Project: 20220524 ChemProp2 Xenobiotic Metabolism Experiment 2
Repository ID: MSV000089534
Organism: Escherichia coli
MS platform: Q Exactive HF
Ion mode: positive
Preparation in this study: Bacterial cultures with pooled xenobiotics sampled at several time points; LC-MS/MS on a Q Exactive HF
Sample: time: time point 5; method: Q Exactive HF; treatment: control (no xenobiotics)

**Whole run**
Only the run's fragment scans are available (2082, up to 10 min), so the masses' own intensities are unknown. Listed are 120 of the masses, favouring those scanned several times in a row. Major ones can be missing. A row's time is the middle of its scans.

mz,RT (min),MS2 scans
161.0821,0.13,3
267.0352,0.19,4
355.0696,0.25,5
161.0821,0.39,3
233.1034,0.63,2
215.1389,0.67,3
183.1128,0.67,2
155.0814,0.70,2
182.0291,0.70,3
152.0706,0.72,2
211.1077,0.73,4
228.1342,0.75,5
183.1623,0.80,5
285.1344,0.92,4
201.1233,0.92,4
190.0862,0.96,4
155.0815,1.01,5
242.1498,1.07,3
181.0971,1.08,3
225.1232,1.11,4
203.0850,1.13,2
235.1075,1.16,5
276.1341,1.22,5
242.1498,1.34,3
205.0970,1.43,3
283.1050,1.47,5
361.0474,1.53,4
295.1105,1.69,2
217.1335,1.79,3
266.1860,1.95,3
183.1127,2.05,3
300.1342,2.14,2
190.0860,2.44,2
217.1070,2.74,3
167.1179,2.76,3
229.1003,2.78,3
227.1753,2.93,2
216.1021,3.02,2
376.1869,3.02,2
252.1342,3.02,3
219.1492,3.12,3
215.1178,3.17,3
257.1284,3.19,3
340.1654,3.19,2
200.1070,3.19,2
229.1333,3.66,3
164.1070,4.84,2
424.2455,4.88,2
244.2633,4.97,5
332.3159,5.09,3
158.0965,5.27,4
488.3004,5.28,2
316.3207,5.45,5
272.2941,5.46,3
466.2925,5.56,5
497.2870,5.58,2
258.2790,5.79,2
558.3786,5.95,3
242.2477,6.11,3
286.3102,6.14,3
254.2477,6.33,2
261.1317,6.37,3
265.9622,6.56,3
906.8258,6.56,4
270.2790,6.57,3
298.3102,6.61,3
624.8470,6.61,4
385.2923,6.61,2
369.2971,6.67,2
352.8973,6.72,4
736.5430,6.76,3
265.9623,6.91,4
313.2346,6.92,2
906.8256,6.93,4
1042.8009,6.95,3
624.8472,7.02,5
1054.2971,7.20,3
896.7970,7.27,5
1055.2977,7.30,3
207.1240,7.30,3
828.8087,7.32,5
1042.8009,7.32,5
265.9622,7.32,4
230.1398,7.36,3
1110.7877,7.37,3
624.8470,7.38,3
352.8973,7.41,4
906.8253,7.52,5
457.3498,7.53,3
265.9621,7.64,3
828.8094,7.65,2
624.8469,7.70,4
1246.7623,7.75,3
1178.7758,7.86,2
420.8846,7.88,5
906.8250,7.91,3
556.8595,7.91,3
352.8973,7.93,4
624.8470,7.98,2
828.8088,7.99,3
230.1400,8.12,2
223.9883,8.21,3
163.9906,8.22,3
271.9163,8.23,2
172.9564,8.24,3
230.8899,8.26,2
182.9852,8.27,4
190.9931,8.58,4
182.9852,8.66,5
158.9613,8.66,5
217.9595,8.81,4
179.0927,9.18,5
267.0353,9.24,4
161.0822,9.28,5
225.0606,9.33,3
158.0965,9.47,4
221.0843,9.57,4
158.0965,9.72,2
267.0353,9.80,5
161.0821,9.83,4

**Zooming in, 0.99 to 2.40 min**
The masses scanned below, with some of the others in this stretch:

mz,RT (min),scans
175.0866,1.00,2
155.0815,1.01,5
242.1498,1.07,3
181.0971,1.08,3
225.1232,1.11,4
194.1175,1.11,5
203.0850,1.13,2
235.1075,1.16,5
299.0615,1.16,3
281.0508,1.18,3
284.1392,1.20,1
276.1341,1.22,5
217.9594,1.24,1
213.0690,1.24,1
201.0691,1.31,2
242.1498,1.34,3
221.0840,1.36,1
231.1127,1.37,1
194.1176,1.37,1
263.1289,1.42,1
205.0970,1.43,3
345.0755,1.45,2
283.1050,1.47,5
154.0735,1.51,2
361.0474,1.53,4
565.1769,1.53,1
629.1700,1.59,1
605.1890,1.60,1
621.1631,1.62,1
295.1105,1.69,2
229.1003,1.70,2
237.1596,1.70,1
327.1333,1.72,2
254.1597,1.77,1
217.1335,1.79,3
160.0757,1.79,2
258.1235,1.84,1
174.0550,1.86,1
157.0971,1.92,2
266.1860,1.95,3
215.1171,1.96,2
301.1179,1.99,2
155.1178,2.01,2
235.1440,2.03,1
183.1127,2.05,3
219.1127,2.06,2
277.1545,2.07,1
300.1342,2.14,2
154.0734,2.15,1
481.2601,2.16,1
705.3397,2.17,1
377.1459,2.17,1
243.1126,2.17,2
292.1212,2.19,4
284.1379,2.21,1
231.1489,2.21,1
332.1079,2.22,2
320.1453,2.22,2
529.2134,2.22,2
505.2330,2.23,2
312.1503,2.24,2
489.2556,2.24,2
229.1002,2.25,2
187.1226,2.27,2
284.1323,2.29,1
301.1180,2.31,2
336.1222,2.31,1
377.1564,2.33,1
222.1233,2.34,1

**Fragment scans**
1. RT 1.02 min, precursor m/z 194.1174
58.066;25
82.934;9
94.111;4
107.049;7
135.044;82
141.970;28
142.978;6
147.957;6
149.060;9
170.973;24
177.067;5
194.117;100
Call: The ion is C11H16NO2+. A better scan would help confirm this.
Peak assignments:
- m/z 58.066 C3H8N+
- m/z 107.049 C7H7O+ (C4H9NO lost)
- m/z 135.044 C8H7O2+ (C3H9N lost)
- m/z 149.060 C9H9O2+ (C2H7N lost)
- m/z 194.117 C11H16NO2+ (precursor)

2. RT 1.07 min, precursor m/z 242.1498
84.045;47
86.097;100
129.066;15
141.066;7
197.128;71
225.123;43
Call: [M+H]+ of C11H19N3O3; a weak lead is CC(C)CC1NC(=O)C(CCC(N)=O)NC1=O or something close to it.
Peak assignments:
- m/z 84.045 C4H6NO+
- m/z 86.097 C5H12N+
- m/z 129.066 C5H9N2O2+
- m/z 141.066 C6H9N2O2+
- m/z 197.128 C10H17N2O2+ (CH3NO lost)
- m/z 225.123 C11H17N2O3+ (NH3 lost)

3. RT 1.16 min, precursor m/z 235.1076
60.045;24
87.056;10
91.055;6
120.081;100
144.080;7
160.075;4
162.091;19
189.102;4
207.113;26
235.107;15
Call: [M+H]+ of C12H14N2O3; a weak lead is CYCLO(-PHE-SER), O=C1NC(Cc2ccccc2)C(=O)NC1CO or something close to it.
Peak assignments:
- m/z 60.045 C2H6NO+
- m/z 87.056 C3H7N2O+
- m/z 91.055 C7H7+
- m/z 120.081 C8H10N+
- m/z 144.080 C10H10N+ (C2H5NO3 lost)
- m/z 162.091 C10H12NO+ (C2H3NO2 lost)
- m/z 207.113 C11H15N2O2+ (CO lost)
- m/z 235.107 C12H15N2O3+ (precursor)

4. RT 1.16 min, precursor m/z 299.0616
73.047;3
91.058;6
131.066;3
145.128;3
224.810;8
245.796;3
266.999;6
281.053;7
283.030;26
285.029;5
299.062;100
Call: Reads as metal adduct ion.

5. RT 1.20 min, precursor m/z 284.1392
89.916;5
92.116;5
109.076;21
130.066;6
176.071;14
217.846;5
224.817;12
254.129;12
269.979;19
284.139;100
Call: Likely formula C16H17N3O2 ([M+H]+, ion C16H18N3O2+). A better scan would help confirm this.
Peak assignments:
- m/z 109.076 C6H9N2+
- m/z 130.066 C9H8N+
- m/z 176.071 C10H10NO2+
- m/z 254.129 C15H16N3O+ (CH2O lost)
- m/z 284.139 C16H18N3O2+ (precursor)

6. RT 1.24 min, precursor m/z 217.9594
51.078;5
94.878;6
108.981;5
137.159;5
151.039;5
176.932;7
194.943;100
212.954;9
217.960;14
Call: Reads as inorganic or metal-containing ion.

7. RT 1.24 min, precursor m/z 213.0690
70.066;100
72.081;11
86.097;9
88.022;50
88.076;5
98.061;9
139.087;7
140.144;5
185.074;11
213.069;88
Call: Likely formula C9H12N2O2S ([M+H]+, ion C9H13N2O2S+). Likely class: Carboxylic acids and derivatives.
Peak assignments:
- m/z 70.066 C4H8N+
- m/z 72.081 C4H10N+
- m/z 88.022 C3H6NS+
- m/z 88.076 C4H10NO+
- m/z 98.061 C5H8NO+
- m/z 139.087 C7H11N2O+ (C2H2OS lost)
- m/z 185.074 C8H13N2OS+ (CO lost)
- m/z 213.069 C9H13N2O2S+ (precursor)
Possible structures (probability):
- 5-thia-1,7-diazatricyclo[7.3.0.03,7]dodecane-2,8-dione, O=C1C2CSCN2C(=O)C2CCCN12 as [M+H]+ 45%
- C=CCC1N=C(O)C2CSCN2C1=O as [M+H]+ (in silico) 4%
- O=C(O)C1CCCN1C(=O)C1CSCN1 as [M+H-H2O]+ 4%
- other 47%

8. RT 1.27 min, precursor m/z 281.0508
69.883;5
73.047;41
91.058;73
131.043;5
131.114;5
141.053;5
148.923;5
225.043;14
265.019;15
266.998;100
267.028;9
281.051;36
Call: Reads as siloxane background ion.

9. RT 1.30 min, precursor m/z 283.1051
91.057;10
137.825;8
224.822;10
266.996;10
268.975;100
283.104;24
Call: The ion is C14H16N2NaO3+. Another ion of the same compound would help confirm this. Much of the strong signal is not assigned to this ion.

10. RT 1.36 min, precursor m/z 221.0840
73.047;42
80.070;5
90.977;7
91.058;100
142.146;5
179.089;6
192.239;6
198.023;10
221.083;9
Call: Reads as metal adduct ion.

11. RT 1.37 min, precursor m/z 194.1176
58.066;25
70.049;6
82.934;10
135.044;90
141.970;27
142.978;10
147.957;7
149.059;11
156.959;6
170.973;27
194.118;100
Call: Likely formula C11H15NO2 ([M+H]+, ion C11H16NO2+). A better scan would help confirm this.
Peak assignments:
- m/z 58.066 C3H8N+
- m/z 135.044 C8H7O2+ (C3H9N lost)
- m/z 149.059 C9H9O2+ (C2H7N lost)
- m/z 194.118 C11H16NO2+ (precursor)
Possible structures for C11H15NO2 [M+H]+ (probability):
- 3,4-Methylenedioxy-N-methylamphetamine (MDMA), CNC(C)Cc1ccc2c(c1)OCO2 14%
- other 86%

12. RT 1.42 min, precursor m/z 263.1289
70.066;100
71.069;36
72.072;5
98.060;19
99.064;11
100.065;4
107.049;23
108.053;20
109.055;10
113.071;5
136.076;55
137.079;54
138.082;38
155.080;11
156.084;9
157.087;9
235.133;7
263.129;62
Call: Low-mass fragments fit 107.049 C7H7O+, 98.060 C5H8NO+.

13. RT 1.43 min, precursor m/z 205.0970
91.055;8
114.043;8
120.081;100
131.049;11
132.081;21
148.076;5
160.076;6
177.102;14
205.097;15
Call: [M+H]+ of C11H12N2O2; a weak lead is O=C1CNC(=O)C(Cc2ccccc2)N1 or something close to it.
Peak assignments:
- m/z 91.055 C7H7+
- m/z 120.081 C8H10N+ (C3H3NO2 lost)
- m/z 131.049 C9H7O+ (C2H6N2O lost)
- m/z 132.081 C9H10N+ (C2H3NO2 lost)
- m/z 148.076 C9H10NO+ (C2H3NO lost)
- m/z 160.076 C10H10NO+ (CH3NO lost)
- m/z 177.102 C10H13N2O+ (CO lost)
- m/z 205.097 C11H13N2O2+ (precursor)

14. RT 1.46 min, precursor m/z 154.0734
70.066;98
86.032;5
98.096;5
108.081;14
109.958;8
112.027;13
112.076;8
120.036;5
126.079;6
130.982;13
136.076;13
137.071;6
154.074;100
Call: Precursor loses C3H6 to 112.027. Low-mass fragments fit 137.071 C7H9N2O+, 112.076 C6H10NO+, 108.081 C7H10N+.

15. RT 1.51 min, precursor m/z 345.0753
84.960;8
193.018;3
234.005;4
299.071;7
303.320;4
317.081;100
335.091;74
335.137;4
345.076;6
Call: Best ion formula, uncertain: C21H13O5+.
Peak assignments:
- m/z 299.071 C20H11O3+ (CH2O2 lost)
- m/z 317.081 C20H13O4+ (CO lost)
- m/z 345.076 C21H13O5+ (precursor)

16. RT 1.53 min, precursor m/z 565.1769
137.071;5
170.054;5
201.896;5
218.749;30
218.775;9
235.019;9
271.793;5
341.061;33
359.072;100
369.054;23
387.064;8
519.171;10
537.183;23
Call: Precursor loses CO to 537.183. Low-mass fragments fit 137.071 C7H9N2O+.

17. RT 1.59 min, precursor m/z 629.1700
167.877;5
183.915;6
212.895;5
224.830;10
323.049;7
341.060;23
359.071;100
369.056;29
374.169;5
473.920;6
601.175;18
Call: Tentative formulas, best first: C32H29N4O8S+ 0.08. Precursor loses CO to 601.175.

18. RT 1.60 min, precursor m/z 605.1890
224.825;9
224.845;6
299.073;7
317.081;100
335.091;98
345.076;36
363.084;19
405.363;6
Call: Tentative formulas, best first: C33H30N2NaO8+ 0.33.

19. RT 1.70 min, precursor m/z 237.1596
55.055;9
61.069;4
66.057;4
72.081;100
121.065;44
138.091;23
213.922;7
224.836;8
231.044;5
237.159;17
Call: Likely formula C13H20N2O2 ([M+H]+, ion C13H21N2O2+). Likely class: Carboxylic acids and derivatives.
Peak assignments:
- m/z 55.055 C4H7+
- m/z 72.081 C4H10N+
- m/z 121.065 C8H9O+
- m/z 138.091 C8H12NO+ (C5H9NO lost)
- m/z 237.159 C13H21N2O2+ (precursor)
Possible structures for C13H20N2O2 [M+H]+ (probability):
- 2-amino-N-[2-(4-hydroxyphenyl)ethyl]-3-methylbutanamide, CC(C)C(N)C(=O)NCCc1ccc(O)cc1 (in silico) 20%
- other 80%

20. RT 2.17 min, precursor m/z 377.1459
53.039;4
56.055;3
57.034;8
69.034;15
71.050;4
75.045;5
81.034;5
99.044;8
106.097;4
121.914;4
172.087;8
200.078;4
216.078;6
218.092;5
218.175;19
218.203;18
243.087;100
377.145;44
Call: Formula C17H20N4O6, ion [M+H]+. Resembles Riboflavin (Cc1cc2nc3c(O)nc(=O)nc-3n(CC(O)C(O)C(O)CO)c2cc1C) but not peak for peak; possibly an isomer.
Peak assignments:
- m/z 57.034 C3H5O+
- m/z 69.034 C4H5O+
- m/z 71.050 C4H7O+
- m/z 75.045 C3H7O2+
- m/z 81.034 C5H5O+
- m/z 99.044 C5H7O2+
- m/z 172.087 C10H10N3+
- m/z 377.145 C17H21N4O6+ (precursor)

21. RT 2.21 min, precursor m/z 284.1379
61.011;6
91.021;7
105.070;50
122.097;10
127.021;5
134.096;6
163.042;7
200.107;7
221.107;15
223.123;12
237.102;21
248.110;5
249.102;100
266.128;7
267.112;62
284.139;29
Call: The ion is C16H18N3O2+.
Peak assignments:
- m/z 105.070 C8H9+
- m/z 122.097 C8H12N+
- m/z 134.096 C9H12N+
- m/z 200.107 C13H14NO+ (C3H4N2O lost)
- m/z 221.107 C15H13N2+ (CH5NO2 lost)
- m/z 223.123 C15H15N2+ (CH3NO2 lost)
- m/z 237.102 C15H13N2O+ (CH5NO lost)
- m/z 249.102 C16H13N2O+ (H2O + NH3 lost)
- m/z 267.112 C16H15N2O2+ (NH3 lost)
- m/z 284.139 C16H18N3O2+ (precursor)

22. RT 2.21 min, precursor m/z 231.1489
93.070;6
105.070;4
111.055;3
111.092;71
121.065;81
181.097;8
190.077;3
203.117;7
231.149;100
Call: The ion is C14H19N2O+.
Peak assignments:
- m/z 93.070 C7H9+
- m/z 105.070 C8H9+
- m/z 111.055 C5H7N2O+
- m/z 111.092 C6H11N2+
- m/z 121.065 C8H9O+
- m/z 203.117 C12H15N2O+ (C2H4 lost)
- m/z 231.149 C14H19N2O+ (precursor)

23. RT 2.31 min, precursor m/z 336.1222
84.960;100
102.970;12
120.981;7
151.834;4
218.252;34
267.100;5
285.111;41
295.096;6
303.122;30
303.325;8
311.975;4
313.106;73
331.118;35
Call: Probably not a sample metabolite as such: calcium adduct ion, CaC14H22N3O4+.

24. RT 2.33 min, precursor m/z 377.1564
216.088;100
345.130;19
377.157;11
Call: [M+H]+ of C16H20N6O5, probably COC(=O)NC(CCc1c(C)nc2n(C)c3nc[nH]c3c(=O)n12)C(=O)OC.
Peak assignments:
- m/z 216.088 C10H10N5O+ from *Cc1c(C)nc2n(C)c3nc[nH]c3c(=O)n12
- m/z 345.130 C15H17N6O4+ (CH4O lost)
- m/z 377.157 C16H21N6O5+ (precursor)
Possible structures for C16H20N6O5 [M+H]+ (probability):
- COC(=O)NC(CCc1c(C)nc2n(C)c3nc[nH]c3c(=O)n12)C(=O)OC 74%
- other 26%

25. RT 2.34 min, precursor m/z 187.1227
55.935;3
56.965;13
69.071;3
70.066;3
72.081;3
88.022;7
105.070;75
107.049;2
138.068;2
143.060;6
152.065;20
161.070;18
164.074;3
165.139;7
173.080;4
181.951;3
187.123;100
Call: Likely formula C12H14N2 ([M+H]+, ion C12H15N2+). A better scan would help confirm this.
Peak assignments:
- m/z 105.070 C8H9+ (C4H6N2 lost)
- m/z 143.060 C9H7N2+ (C3H8 lost)
- m/z 187.123 C12H15N2+ (precursor)

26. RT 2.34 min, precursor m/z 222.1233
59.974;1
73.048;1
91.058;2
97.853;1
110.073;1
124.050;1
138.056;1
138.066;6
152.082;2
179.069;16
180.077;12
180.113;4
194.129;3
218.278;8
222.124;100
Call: Best ion formula, uncertain: C11H16N3O2+. Another ion of the same compound would help confirm this.
Peak assignments:
- m/z 124.050 C5H6N3O+ (C6H10O lost)
- m/z 138.056 C7H8NO2+ (C4H8N2 lost)
- m/z 138.066 C6H8N3O+ (C5H8O lost)
- m/z 152.082 C7H10N3O+ (C4H6O lost)
- m/z 179.069 C8H9N3O2+•
- m/z 180.077 C8H10N3O2+ (C3H6 lost)
- m/z 180.113 C9H14N3O+ (C2H2O lost)
- m/z 194.129 C10H16N3O+ (CO lost)
- m/z 222.124 C11H16N3O2+ (precursor)

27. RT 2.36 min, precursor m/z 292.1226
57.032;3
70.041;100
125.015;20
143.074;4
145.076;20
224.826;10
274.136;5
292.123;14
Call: Low-mass fragments fit 145.076 C9H9N2+, 70.041 C2H4N3+.

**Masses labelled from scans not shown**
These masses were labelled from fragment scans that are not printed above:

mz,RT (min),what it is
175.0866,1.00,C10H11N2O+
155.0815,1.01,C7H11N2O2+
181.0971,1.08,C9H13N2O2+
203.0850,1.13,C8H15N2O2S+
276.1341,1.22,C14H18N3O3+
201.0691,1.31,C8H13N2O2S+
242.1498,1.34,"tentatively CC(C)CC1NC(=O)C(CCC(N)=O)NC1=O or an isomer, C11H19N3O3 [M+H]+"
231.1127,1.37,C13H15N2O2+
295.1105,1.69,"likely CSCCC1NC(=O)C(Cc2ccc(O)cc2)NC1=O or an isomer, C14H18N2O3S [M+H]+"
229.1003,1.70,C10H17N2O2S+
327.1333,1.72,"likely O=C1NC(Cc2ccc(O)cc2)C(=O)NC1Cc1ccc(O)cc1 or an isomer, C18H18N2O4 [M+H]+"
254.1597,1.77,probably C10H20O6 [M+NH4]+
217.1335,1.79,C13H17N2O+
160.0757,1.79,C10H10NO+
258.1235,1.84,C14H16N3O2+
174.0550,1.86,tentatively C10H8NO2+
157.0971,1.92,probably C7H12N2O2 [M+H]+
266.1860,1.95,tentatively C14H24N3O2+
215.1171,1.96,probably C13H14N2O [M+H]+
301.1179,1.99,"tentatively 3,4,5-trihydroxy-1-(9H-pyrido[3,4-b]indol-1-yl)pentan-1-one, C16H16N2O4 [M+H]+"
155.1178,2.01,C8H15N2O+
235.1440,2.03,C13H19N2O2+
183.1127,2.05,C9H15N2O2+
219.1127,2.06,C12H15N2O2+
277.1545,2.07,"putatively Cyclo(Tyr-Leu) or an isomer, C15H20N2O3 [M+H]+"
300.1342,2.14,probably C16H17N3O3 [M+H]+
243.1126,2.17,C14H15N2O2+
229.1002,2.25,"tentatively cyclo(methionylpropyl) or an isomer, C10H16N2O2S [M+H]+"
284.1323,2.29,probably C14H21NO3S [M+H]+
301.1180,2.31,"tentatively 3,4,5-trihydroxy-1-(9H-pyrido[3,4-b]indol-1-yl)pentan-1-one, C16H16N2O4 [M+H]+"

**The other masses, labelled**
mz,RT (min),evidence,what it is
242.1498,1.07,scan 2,"tentatively CC(C)CC1NC(=O)C(CCC(N)=O)NC1=O or an isomer, C11H19N3O3 [M+H]+"
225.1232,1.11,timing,probably [M+H-NH3]+ of the molecule that gives 242.1498 (tentatively CC(C)CC1NC(=O)C(CCC(N)=O)NC1=O or an isomer)
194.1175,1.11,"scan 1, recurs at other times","probably C11H16NO2+ (perhaps background, or a peak's tail)"
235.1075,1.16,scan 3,"tentatively CYCLO(-PHE-SER) or an isomer, C12H14N2O3 [M+H]+"
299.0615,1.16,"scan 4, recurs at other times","probably a metal adduct ion (perhaps background, or a peak's tail)"
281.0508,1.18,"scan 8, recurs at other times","probably a siloxane background ion (perhaps background, or a peak's tail)"
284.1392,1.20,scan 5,probably C16H17N3O2 [M+H]+
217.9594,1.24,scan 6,probably an inorganic or metal-containing ion
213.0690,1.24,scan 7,probably C9H12N2O2S [M+H]+
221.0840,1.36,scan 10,probably a metal adduct ion
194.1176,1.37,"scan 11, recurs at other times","probably C11H15NO2 [M+H]+ (perhaps background, or a peak's tail)"
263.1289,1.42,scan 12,unlabelled
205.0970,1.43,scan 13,"tentatively O=C1CNC(=O)C(Cc2ccccc2)N1 or an isomer, C11H12N2O2 [M+H]+"
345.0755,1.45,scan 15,tentatively C21H13O5+
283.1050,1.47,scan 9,probably C14H16N2NaO3+ (the spectrum may be mixed)
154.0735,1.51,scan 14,unlabelled
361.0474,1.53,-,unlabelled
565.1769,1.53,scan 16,unlabelled
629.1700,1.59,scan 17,unlabelled
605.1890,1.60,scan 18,unlabelled
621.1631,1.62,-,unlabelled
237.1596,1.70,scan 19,probably C13H20N2O2 [M+H]+
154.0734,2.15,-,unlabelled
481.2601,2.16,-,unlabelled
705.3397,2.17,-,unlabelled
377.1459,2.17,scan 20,"tentatively Riboflavin or an isomer, C17H20N4O6 [M+H]+"
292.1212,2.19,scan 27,unlabelled
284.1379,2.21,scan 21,C16H18N3O2+
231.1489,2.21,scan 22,C14H19N2O+
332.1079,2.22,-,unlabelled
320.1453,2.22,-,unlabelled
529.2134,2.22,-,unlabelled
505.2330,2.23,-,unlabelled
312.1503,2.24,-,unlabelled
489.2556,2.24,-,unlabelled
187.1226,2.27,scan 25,probably C12H14N2 [M+H]+
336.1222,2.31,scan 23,probably a calcium adduct ion
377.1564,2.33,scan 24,"likely COC(=O)NC(CCc1c(C)nc2n(C)c3nc[nH]c3c(=O)n12)C(=O)OC, C16H20N6O5 [M+H]+"
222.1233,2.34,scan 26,tentatively C11H16N3O2+

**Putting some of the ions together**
- At 1.07 min, 2 masses probably come from one molecule, tentatively CC(C)CC1NC(=O)C(CCC(N)=O)NC1=O or an isomer (C11H19N3O3): 242.1498 [M+H]+ and 225.1232 [M+H-NH3]+.